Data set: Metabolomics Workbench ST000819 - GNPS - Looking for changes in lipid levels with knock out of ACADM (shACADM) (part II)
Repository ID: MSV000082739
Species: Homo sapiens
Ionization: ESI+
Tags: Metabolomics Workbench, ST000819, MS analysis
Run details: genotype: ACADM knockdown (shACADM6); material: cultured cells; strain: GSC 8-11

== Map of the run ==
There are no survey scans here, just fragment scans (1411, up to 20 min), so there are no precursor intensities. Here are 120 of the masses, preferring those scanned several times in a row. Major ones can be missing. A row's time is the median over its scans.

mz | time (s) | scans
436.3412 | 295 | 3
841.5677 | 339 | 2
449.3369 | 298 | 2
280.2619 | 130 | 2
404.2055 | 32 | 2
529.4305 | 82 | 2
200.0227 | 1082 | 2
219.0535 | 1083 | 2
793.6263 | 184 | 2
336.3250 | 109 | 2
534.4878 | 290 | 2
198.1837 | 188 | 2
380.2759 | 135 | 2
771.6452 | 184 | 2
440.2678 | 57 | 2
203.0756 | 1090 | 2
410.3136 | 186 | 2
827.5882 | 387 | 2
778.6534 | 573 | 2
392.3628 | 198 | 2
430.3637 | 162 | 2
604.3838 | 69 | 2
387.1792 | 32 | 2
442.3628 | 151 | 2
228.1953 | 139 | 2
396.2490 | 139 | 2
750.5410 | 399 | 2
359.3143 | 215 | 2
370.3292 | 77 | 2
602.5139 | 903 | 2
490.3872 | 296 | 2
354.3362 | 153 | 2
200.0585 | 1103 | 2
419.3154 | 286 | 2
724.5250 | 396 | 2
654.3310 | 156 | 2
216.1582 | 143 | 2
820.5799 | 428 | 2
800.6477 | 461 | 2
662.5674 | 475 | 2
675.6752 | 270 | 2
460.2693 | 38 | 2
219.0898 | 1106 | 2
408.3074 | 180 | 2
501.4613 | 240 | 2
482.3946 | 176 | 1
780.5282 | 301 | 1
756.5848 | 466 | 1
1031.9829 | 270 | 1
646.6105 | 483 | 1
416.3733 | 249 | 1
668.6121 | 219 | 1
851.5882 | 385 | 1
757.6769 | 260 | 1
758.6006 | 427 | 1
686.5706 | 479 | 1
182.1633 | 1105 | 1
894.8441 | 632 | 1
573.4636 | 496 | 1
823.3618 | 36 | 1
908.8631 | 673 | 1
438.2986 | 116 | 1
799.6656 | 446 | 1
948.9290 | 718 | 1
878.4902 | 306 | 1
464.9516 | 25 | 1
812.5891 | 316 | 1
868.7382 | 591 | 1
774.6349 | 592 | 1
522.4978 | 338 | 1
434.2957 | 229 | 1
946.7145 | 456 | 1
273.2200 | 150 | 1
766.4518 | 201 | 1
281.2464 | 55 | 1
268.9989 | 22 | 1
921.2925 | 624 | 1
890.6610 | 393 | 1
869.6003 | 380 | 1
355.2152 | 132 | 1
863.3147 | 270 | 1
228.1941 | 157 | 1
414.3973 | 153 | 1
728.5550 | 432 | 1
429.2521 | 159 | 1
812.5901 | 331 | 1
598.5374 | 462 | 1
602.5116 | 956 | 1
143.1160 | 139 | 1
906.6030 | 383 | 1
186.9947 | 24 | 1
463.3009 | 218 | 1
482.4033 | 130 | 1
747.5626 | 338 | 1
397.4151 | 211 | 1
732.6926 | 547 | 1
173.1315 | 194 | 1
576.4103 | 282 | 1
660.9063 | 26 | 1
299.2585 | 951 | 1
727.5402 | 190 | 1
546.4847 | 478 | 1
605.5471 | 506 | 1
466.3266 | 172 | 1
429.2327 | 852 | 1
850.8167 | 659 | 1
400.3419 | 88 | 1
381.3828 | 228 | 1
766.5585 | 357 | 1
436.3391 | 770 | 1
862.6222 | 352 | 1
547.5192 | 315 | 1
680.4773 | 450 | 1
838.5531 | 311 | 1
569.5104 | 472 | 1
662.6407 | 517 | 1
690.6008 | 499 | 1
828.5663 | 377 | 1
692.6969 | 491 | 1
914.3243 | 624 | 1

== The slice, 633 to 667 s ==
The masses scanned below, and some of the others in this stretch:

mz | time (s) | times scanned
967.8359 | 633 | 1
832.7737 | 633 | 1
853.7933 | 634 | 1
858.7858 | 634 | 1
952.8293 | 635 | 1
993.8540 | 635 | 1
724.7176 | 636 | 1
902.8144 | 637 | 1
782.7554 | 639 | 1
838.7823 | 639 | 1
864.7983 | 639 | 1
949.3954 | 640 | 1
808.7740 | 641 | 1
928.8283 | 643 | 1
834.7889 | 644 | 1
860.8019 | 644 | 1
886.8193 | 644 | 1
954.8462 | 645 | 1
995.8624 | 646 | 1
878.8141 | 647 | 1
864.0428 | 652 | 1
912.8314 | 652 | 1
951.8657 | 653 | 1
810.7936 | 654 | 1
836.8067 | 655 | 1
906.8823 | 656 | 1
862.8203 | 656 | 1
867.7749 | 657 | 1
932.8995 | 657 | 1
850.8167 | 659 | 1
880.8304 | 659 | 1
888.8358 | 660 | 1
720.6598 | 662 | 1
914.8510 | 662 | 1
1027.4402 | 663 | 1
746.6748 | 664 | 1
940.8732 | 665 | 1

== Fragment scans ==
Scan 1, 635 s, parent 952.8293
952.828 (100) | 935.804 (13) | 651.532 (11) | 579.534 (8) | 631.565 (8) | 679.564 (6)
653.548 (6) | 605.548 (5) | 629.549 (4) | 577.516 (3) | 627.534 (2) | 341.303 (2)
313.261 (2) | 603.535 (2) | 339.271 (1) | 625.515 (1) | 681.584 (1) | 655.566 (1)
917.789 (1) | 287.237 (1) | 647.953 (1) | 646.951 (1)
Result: Lipid: TG 58:6 (C61H106O6, [M+NH4]+).
Peaks: 287.237: C20H31O+ | 341.303: C21H41O3+ | 577.516: C37H69O4+ | 579.534: C37H71O4+ | 603.535: C39H71O4+ | 605.548: C39H73O4+ | 625.515: C41H69O4+ | 627.534: C41H71O4+ | 629.549: C41H73O4+ | 631.565: C41H75O4+ | 651.532: C43H71O4+ | 653.548: C43H73O4+ | 655.566: C43H75O4+ | 679.564: C45H75O4+ | 681.584: C45H77O4+ | 917.789: C61H105O5+ (H2O + NH3 lost) | 935.804: C61H107O6+ (NH3 lost) | 952.828: C61H110NO6+ precursor

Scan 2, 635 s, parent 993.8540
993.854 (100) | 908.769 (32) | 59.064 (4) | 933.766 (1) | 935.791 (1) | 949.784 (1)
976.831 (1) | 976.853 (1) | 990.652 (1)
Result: Composition C63H113N2O6+; not identified further. Another ion of the same compound would help confirm this. Estimated probability 0.95.
Peaks: 908.769: C58H102NO6+ (C5H11N lost) | 993.854: C63H113N2O6+ precursor

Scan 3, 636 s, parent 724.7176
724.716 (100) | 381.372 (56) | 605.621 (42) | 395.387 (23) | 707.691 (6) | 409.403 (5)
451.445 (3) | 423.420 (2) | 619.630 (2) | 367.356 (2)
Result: Level 4: C46H90O4 | [M+NH4]+.
Peaks: 381.372: C25H49O2+ | 395.387: C26H51O2+ | 409.403: C27H53O2+ | 605.621: C41H81O2+ (C5H13NO2 lost) | 707.691: C46H91O4+ (NH3 lost) | 724.716: C46H94NO4+ precursor

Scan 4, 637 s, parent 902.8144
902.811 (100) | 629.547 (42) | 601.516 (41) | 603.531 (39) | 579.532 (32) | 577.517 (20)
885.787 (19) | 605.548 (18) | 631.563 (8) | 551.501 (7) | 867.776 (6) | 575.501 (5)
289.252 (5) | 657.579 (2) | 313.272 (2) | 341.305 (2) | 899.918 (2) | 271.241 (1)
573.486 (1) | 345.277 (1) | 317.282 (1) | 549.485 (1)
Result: Lipid: TG 54:3 (C57H104O6, [M+NH4]+). Only the total of carbons and double bonds is known.
Peaks: 289.252: C20H33O+ | 313.272: C19H37O3+ | 551.501: C35H67O4+ | 575.501: C37H67O4+ | 577.517: C37H69O4+ | 579.532: C37H71O4+ | 601.516: C39H69O4+ | 603.531: C39H71O4+ | 605.548: C39H73O4+ | 629.547: C41H73O4+ | 631.563: C41H75O4+ | 657.579: C43H77O4+ | 867.776: C57H103O5+ (H2O + NH3 lost) | 885.787: C57H105O6+ (NH3 lost) | 902.811: C57H108NO6+ precursor

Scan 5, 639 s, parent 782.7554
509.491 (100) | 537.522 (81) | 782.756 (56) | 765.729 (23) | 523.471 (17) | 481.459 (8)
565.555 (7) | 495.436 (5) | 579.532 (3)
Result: C49H100NO5+; most likely C49H96O5 as [M+NH4]+. No structure assigned. Estimated probability 0.99.
Peaks: 481.459: C31H61O3+ | 509.491: C33H65O3+ | 537.522: C35H69O3+ | 565.555: C37H73O3+ | 765.729: C49H97O5+ (NH3 lost) | 782.756: C49H100NO5+ precursor

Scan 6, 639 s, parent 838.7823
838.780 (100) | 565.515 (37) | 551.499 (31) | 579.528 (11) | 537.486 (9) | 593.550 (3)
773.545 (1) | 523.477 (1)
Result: triacylglycerol; TG 49:0; C52H100O6; [M+NH4]+.
Peaks: 537.486: C34H65O4+ | 551.499: C35H67O4+ | 565.515: C36H69O4+ | 593.550: C38H73O4+ | 838.780: C52H104NO6+ precursor

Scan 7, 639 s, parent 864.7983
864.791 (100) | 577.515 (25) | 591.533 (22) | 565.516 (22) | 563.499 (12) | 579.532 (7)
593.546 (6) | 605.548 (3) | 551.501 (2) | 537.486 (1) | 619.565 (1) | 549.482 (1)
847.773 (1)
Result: Level 3: TG 51:1 | C54H102O6 | [M+NH4]+. Only the total of carbons and double bonds is known.
Peaks: 551.501: C35H67O4+ | 563.499: C36H67O4+ | 565.516: C36H69O4+ | 577.515: C37H69O4+ | 579.532: C37H71O4+ | 591.533: C38H71O4+ | 593.546: C38H73O4+ | 605.548: C39H73O4+ | 864.791: C54H106NO6+ precursor

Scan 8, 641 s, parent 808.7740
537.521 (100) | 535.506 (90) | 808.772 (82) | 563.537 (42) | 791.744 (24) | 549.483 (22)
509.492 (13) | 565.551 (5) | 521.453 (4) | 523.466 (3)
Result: C51H102NO5+; most likely C51H98O5 as [M+NH4]+. No structure assigned. Estimated probability 1.00.
Peaks: 509.492: C33H65O3+ | 535.506: C35H67O3+ | 537.521: C35H69O3+ | 563.537: C37H71O3+ | 565.551: C37H73O3+ | 791.744: C51H99O5+ (NH3 lost) | 808.772: C51H102NO5+ precursor

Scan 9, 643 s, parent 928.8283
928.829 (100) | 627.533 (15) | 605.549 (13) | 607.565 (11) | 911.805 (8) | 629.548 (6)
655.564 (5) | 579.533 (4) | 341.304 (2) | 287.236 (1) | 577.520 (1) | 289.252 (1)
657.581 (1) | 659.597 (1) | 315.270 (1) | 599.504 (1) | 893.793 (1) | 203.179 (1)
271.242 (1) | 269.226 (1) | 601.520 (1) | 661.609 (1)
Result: [M+NH4]+ of TG 56:4, C59H106O6 (rule-based lipid annotation).
Peaks: 203.179: C15H23+ | 269.226: C20H29+ | 271.242: C20H31+ | 287.236: C20H31O+ | 289.252: C20H33O+ | 315.270: C22H35O+ | 341.304: C21H41O3+ | 577.520: C37H69O4+ | 579.533: C37H71O4+ | 599.504: C39H67O4+ | 601.520: C39H69O4+ | 605.549: C39H73O4+ | 607.565: C39H75O4+ | 627.533: C41H71O4+ | 629.548: C41H73O4+ | 655.564: C43H75O4+ | 657.581: C43H77O4+ | 659.597: C43H79O4+ | 661.609: C43H81O4+ | 893.793: C59H105O5+ (H2O + NH3 lost) | 911.805: C59H107O6+ (NH3 lost) | 928.829: C59H110NO6+ precursor

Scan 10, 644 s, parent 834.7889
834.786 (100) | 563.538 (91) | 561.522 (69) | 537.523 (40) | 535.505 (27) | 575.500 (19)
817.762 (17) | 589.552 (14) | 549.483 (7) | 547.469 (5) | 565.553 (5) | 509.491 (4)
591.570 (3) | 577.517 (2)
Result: C53H104NO5+; most likely C53H100O5 as [M+NH4]+. No structure assigned. Estimated probability 0.98.
Peaks: 509.491: C33H65O3+ | 535.505: C35H67O3+ | 537.523: C35H69O3+ | 549.483: C35H65O4+ | 561.522: C37H69O3+ | 563.538: C37H71O3+ | 565.553: C37H73O3+ | 589.552: C39H73O3+ | 817.762: C53H101O5+ (NH3 lost) | 834.786: C53H104NO5+ precursor

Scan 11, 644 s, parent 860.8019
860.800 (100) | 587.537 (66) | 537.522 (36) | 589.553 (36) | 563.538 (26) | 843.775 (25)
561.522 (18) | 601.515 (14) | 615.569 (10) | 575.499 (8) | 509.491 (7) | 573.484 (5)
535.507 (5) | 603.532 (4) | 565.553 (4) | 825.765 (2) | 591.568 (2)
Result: C55H106NO5+; most likely C55H102O5 as [M+NH4]+. No structure assigned. Estimated probability 0.96.
Peaks: 509.491: C33H65O3+ | 535.507: C35H67O3+ | 537.522: C35H69O3+ | 561.522: C37H69O3+ | 563.538: C37H71O3+ | 565.553: C37H73O3+ | 575.499: C37H67O4+ | 587.537: C39H71O3+ | 589.553: C39H73O3+ | 603.532: C39H71O4+ | 615.569: C41H75O3+ | 843.775: C55H103O5+ (NH3 lost) | 860.800: C55H106NO5+ precursor

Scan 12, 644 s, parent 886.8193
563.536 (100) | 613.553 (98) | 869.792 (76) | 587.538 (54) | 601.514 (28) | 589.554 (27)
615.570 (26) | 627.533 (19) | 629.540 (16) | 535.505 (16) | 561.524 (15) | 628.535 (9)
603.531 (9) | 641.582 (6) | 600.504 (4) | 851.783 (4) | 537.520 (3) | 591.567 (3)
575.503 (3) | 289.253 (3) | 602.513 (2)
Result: Tentative composition C57H108NO5+.
Peaks: 535.505: C35H67O3+ | 561.524: C37H69O3+ | 563.536: C37H71O3+ | 587.538: C39H71O3+ | 589.554: C39H73O3+ | 601.514: C39H69O4+ | 603.531: C39H71O4+ | 613.553: C41H73O3+ | 615.570: C41H75O3+ | 629.540: C40H71NO4+• | 641.582: C43H77O3+ | 851.783: C57H103O4+ (H2O + NH3 lost) | 869.792: C57H105O5+ (NH3 lost)

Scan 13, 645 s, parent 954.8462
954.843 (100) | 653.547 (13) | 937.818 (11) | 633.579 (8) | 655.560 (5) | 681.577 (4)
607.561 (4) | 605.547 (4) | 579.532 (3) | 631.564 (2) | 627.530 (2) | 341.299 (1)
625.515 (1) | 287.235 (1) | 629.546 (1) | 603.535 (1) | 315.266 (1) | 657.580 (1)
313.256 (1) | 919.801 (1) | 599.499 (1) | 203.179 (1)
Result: [M+NH4]+ of TG 58:5, C61H108O6 (rule-based lipid annotation).
Peaks: 203.179: C15H23+ | 287.235: C20H31O+ | 315.266: C22H35O+ | 579.532: C37H71O4+ | 599.499: C39H67O4+ | 603.535: C39H71O4+ | 605.547: C39H73O4+ | 607.561: C39H75O4+ | 625.515: C41H69O4+ | 627.530: C41H71O4+ | 629.546: C41H73O4+ | 631.564: C41H75O4+ | 633.579: C41H77O4+ | 653.547: C43H73O4+ | 655.560: C43H75O4+ | 657.580: C43H77O4+ | 681.577: C45H77O4+ | 937.818: C61H109O6+ (NH3 lost) | 954.843: C61H112NO6+ precursor

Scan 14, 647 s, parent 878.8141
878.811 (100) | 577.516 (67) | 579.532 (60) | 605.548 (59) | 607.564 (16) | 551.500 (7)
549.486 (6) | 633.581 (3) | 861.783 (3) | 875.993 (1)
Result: Level 3: TG 52:1 | C55H104O6 | [M+NH4]+.
Peaks: 549.486: C35H65O4+ | 551.500: C35H67O4+ | 577.516: C37H69O4+ | 579.532: C37H71O4+ | 605.548: C39H73O4+ | 607.564: C39H75O4+ | 633.581: C41H77O4+ | 878.811: C55H108NO6+ precursor

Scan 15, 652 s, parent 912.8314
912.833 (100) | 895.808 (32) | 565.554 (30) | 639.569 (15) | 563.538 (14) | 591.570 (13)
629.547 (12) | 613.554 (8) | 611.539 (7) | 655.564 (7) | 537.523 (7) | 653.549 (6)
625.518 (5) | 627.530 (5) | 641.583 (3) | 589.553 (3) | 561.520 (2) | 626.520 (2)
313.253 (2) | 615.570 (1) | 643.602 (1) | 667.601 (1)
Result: C59H110NO5+; most likely C59H106O5 as [M+NH4]+. No structure assigned. Estimated probability 0.99. Class: Glycerolipids.
Peaks: 313.253: C22H33O+ | 537.523: C35H69O3+ | 561.520: C37H69O3+ | 563.538: C37H71O3+ | 565.554: C37H73O3+ | 589.553: C39H73O3+ | 591.570: C39H75O3+ | 611.539: C41H71O3+ | 613.554: C41H73O3+ | 615.570: C41H75O3+ | 627.530: C41H71O4+ | 629.547: C41H73O4+ | 639.569: C43H75O3+ | 641.583: C43H77O3+ | 643.602: C43H79O3+ | 655.564: C43H75O4+ | 895.808: C59H107O5+ (NH3 lost) | 912.833: C59H110NO5+ precursor

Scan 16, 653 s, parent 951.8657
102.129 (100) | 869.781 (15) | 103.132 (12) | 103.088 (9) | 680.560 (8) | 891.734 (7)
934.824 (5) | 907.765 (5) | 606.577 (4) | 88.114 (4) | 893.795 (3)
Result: By mass alone: 103.088 C4H11N2O+, 102.129 C6H16N+.

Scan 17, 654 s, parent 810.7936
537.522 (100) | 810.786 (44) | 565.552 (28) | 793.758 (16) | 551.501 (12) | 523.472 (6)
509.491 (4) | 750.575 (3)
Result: Tentative composition C51H104NO5+.
Peaks: 509.491: C33H65O3+ | 537.522: C35H69O3+ | 565.552: C37H73O3+ | 793.758: C51H101O5+ (NH3 lost) | 810.786: C51H104NO5+ precursor

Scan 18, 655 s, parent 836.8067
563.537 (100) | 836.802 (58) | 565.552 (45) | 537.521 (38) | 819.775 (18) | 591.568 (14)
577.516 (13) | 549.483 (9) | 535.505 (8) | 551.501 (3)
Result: Tentative composition C53H106NO5+.
Peaks: 535.505: C35H67O3+ | 537.521: C35H69O3+ | 563.537: C37H71O3+ | 565.552: C37H73O3+ | 591.568: C39H75O3+ | 819.775: C53H103O5+ (NH3 lost) | 836.802: C53H106NO5+ precursor

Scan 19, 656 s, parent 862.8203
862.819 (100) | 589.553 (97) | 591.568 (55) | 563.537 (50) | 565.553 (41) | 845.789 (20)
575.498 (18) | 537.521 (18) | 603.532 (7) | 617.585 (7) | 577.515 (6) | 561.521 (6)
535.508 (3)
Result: Tentative: TG O-52:2 (C55H104O5, [M+NH4]+). Sum composition; the individual chains are not resolved.
Peaks: 563.537: C37H71O3+ | 577.515: C37H69O4+ | 589.553: C39H73O3+ | 591.568: C39H75O3+ | 862.819: C55H108NO5+ precursor

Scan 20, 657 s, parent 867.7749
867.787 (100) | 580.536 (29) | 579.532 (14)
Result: Elutes with scan 19, and the two masses fit one molecule, C55H104O5, as [M+NH4]+ there and [M+Na]+ here. That would make the ion C55H104NaO5+.

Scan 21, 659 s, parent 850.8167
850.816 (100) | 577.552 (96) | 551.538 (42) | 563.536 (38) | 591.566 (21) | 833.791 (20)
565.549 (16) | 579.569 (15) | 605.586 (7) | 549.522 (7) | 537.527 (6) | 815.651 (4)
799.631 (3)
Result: Tentative composition C54H108NO5+.
Peaks: 537.527: C35H69O3+ | 549.522: C36H69O3+ | 551.538: C36H71O3+ | 563.536: C37H71O3+ | 577.552: C38H73O3+ | 579.569: C38H75O3+ | 591.566: C39H75O3+ | 605.586: C40H77O3+ | 833.791: C54H105O5+ (NH3 lost) | 850.816: C54H108NO5+ precursor

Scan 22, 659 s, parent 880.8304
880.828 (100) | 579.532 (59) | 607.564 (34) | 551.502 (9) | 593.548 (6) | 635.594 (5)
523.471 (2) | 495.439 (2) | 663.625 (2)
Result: [M+NH4]+ of TG 52:0, C55H106O6 (rule-based lipid annotation). Only the total of carbons and double bonds is known.
Peaks: 551.502: C35H67O4+ | 579.532: C37H71O4+ | 593.548: C38H73O4+ | 607.564: C39H75O4+ | 635.594: C41H79O4+ | 880.828: C55H110NO6+ precursor

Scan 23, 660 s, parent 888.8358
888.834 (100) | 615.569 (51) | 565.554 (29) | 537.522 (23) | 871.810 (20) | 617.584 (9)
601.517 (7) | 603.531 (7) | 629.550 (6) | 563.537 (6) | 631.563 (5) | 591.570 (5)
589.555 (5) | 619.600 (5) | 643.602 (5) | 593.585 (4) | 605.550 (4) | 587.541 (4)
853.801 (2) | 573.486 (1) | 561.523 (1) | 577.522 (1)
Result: Tentative composition C57H110NO5+.
Peaks: 537.522: C35H69O3+ | 563.537: C37H71O3+ | 565.554: C37H73O3+ | 587.541: C39H71O3+ | 589.555: C39H73O3+ | 591.570: C39H75O3+ | 593.585: C39H77O3+ | 603.531: C39H71O4+ | 605.550: C39H73O4+ | 615.569: C41H75O3+ | 617.584: C41H77O3+ | 619.600: C41H79O3+ | 631.563: C41H75O4+ | 643.602: C43H79O3+ | 871.810: C57H107O5+ (NH3 lost) | 888.834: C57H110NO5+ precursor

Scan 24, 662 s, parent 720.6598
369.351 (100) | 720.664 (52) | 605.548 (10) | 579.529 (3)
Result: CE 22:3, C49H82O2, [M+NH4]+; cholesteryl ester by its class-specific fragments.
Peaks: 369.351: C27H45+ | 605.548: C42H71NO+• | 720.664: C49H86NO2+ precursor

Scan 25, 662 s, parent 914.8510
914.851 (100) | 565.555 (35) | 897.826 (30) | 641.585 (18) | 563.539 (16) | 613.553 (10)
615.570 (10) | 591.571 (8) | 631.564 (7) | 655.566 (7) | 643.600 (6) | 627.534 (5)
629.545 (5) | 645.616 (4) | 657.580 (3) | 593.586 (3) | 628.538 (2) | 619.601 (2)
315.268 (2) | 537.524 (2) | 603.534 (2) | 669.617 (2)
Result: Tentative composition C59H112NO5+.
Peaks: 315.268: C22H35O+ | 537.524: C35H69O3+ | 563.539: C37H71O3+ | 565.555: C37H73O3+ | 591.571: C39H75O3+ | 593.586: C39H77O3+ | 603.534: C39H71O4+ | 613.553: C41H73O3+ | 615.570: C41H75O3+ | 619.601: C41H79O3+ | 629.545: C41H73O4+ | 631.564: C41H75O4+ | 641.585: C43H77O3+ | 643.600: C43H79O3+ | 645.616: C43H81O3+ | 657.580: C43H77O4+ | 669.617: C45H81O3+ | 897.826: C59H109O5+ (NH3 lost) | 914.851: C59H112NO5+ precursor

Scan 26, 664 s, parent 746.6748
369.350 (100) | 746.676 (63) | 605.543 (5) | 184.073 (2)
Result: Lipid: CE 24:4 (C51H84O2, [M+NH4]+).
Peaks: 369.350: C27H45+ | 746.676: C51H88NO2+ precursor

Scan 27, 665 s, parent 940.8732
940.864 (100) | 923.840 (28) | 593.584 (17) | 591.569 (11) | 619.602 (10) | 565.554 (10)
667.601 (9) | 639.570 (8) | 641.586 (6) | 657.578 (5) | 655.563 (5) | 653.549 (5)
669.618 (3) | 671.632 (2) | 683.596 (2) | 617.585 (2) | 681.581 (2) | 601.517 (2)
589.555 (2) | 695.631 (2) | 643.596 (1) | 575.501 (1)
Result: Tentative composition C61H114NO5+.
Peaks: 565.554: C37H73O3+ | 575.501: C37H67O4+ | 589.555: C39H73O3+ | 591.569: C39H75O3+ | 593.584: C39H77O3+ | 601.517: C39H69O4+ | 617.585: C41H77O3+ | 619.602: C41H79O3+ | 639.570: C43H75O3+ | 641.586: C43H77O3+ | 643.596: C43H79O3+ | 655.563: C43H75O4+ | 657.578: C43H77O4+ | 667.601: C45H79O3+ | 669.618: C45H81O3+ | 671.632: C45H83O3+ | 683.596: C45H79O4+ | 695.631: C47H83O3+ | 923.840: C61H111O5+ (NH3 lost) | 940.864: C61H114NO5+ precursor

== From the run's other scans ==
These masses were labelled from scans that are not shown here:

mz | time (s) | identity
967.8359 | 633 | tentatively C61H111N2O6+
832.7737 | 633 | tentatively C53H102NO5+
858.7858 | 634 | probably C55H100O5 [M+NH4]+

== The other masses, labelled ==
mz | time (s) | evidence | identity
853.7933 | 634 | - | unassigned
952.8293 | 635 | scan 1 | TG 58:6, C61H106O6 [M+NH4]+
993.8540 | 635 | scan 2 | probably C63H113N2O6+
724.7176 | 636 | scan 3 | probably C46H90O4 [M+NH4]+
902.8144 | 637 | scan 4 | TG 54:3, C57H104O6 [M+NH4]+
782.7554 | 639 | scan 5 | probably C49H96O5 [M+NH4]+
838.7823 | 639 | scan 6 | TG 49:0, C52H100O6 [M+NH4]+
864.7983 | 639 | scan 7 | TG 51:1, C54H102O6 [M+NH4]+
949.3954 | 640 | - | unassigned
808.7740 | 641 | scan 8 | probably C51H98O5 [M+NH4]+
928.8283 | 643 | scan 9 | TG 56:4, C59H106O6 [M+NH4]+
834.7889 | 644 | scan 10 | probably C53H100O5 [M+NH4]+
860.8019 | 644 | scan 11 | probably C55H102O5 [M+NH4]+
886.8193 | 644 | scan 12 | tentatively C57H108NO5+
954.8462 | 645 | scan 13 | TG 58:5, C61H108O6 [M+NH4]+
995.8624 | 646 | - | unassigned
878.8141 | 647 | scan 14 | TG 52:1, C55H104O6 [M+NH4]+
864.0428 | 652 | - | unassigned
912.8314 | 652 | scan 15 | probably C59H106O5 [M+NH4]+
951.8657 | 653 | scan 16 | unassigned
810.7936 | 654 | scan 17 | tentatively C51H104NO5+
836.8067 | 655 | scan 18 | tentatively C53H106NO5+
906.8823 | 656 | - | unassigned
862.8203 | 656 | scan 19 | tentatively TG O-52:2 or an isomer, C55H104O5 [M+NH4]+
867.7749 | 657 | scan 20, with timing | probably [M+Na]+ of the molecule that gives 862.8203 (tentatively TG O-52:2 or an isomer)
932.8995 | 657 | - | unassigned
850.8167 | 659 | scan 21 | tentatively C54H108NO5+
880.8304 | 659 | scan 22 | TG 52:0, C55H106O6 [M+NH4]+
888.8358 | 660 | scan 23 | tentatively C57H110NO5+
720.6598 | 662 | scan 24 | CE 22:3, C49H82O2 [M+NH4]+
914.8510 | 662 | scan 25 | tentatively C59H112NO5+
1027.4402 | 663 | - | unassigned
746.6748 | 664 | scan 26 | CE 24:4, C51H84O2 [M+NH4]+
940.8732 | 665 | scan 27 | tentatively C61H114NO5+

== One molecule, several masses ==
- At 656 s, 2 masses probably come from one molecule, tentatively TG O-52:2 or an isomer (C55H104O5): 862.8203 [M+NH4]+ and 867.7749 [M+Na]+.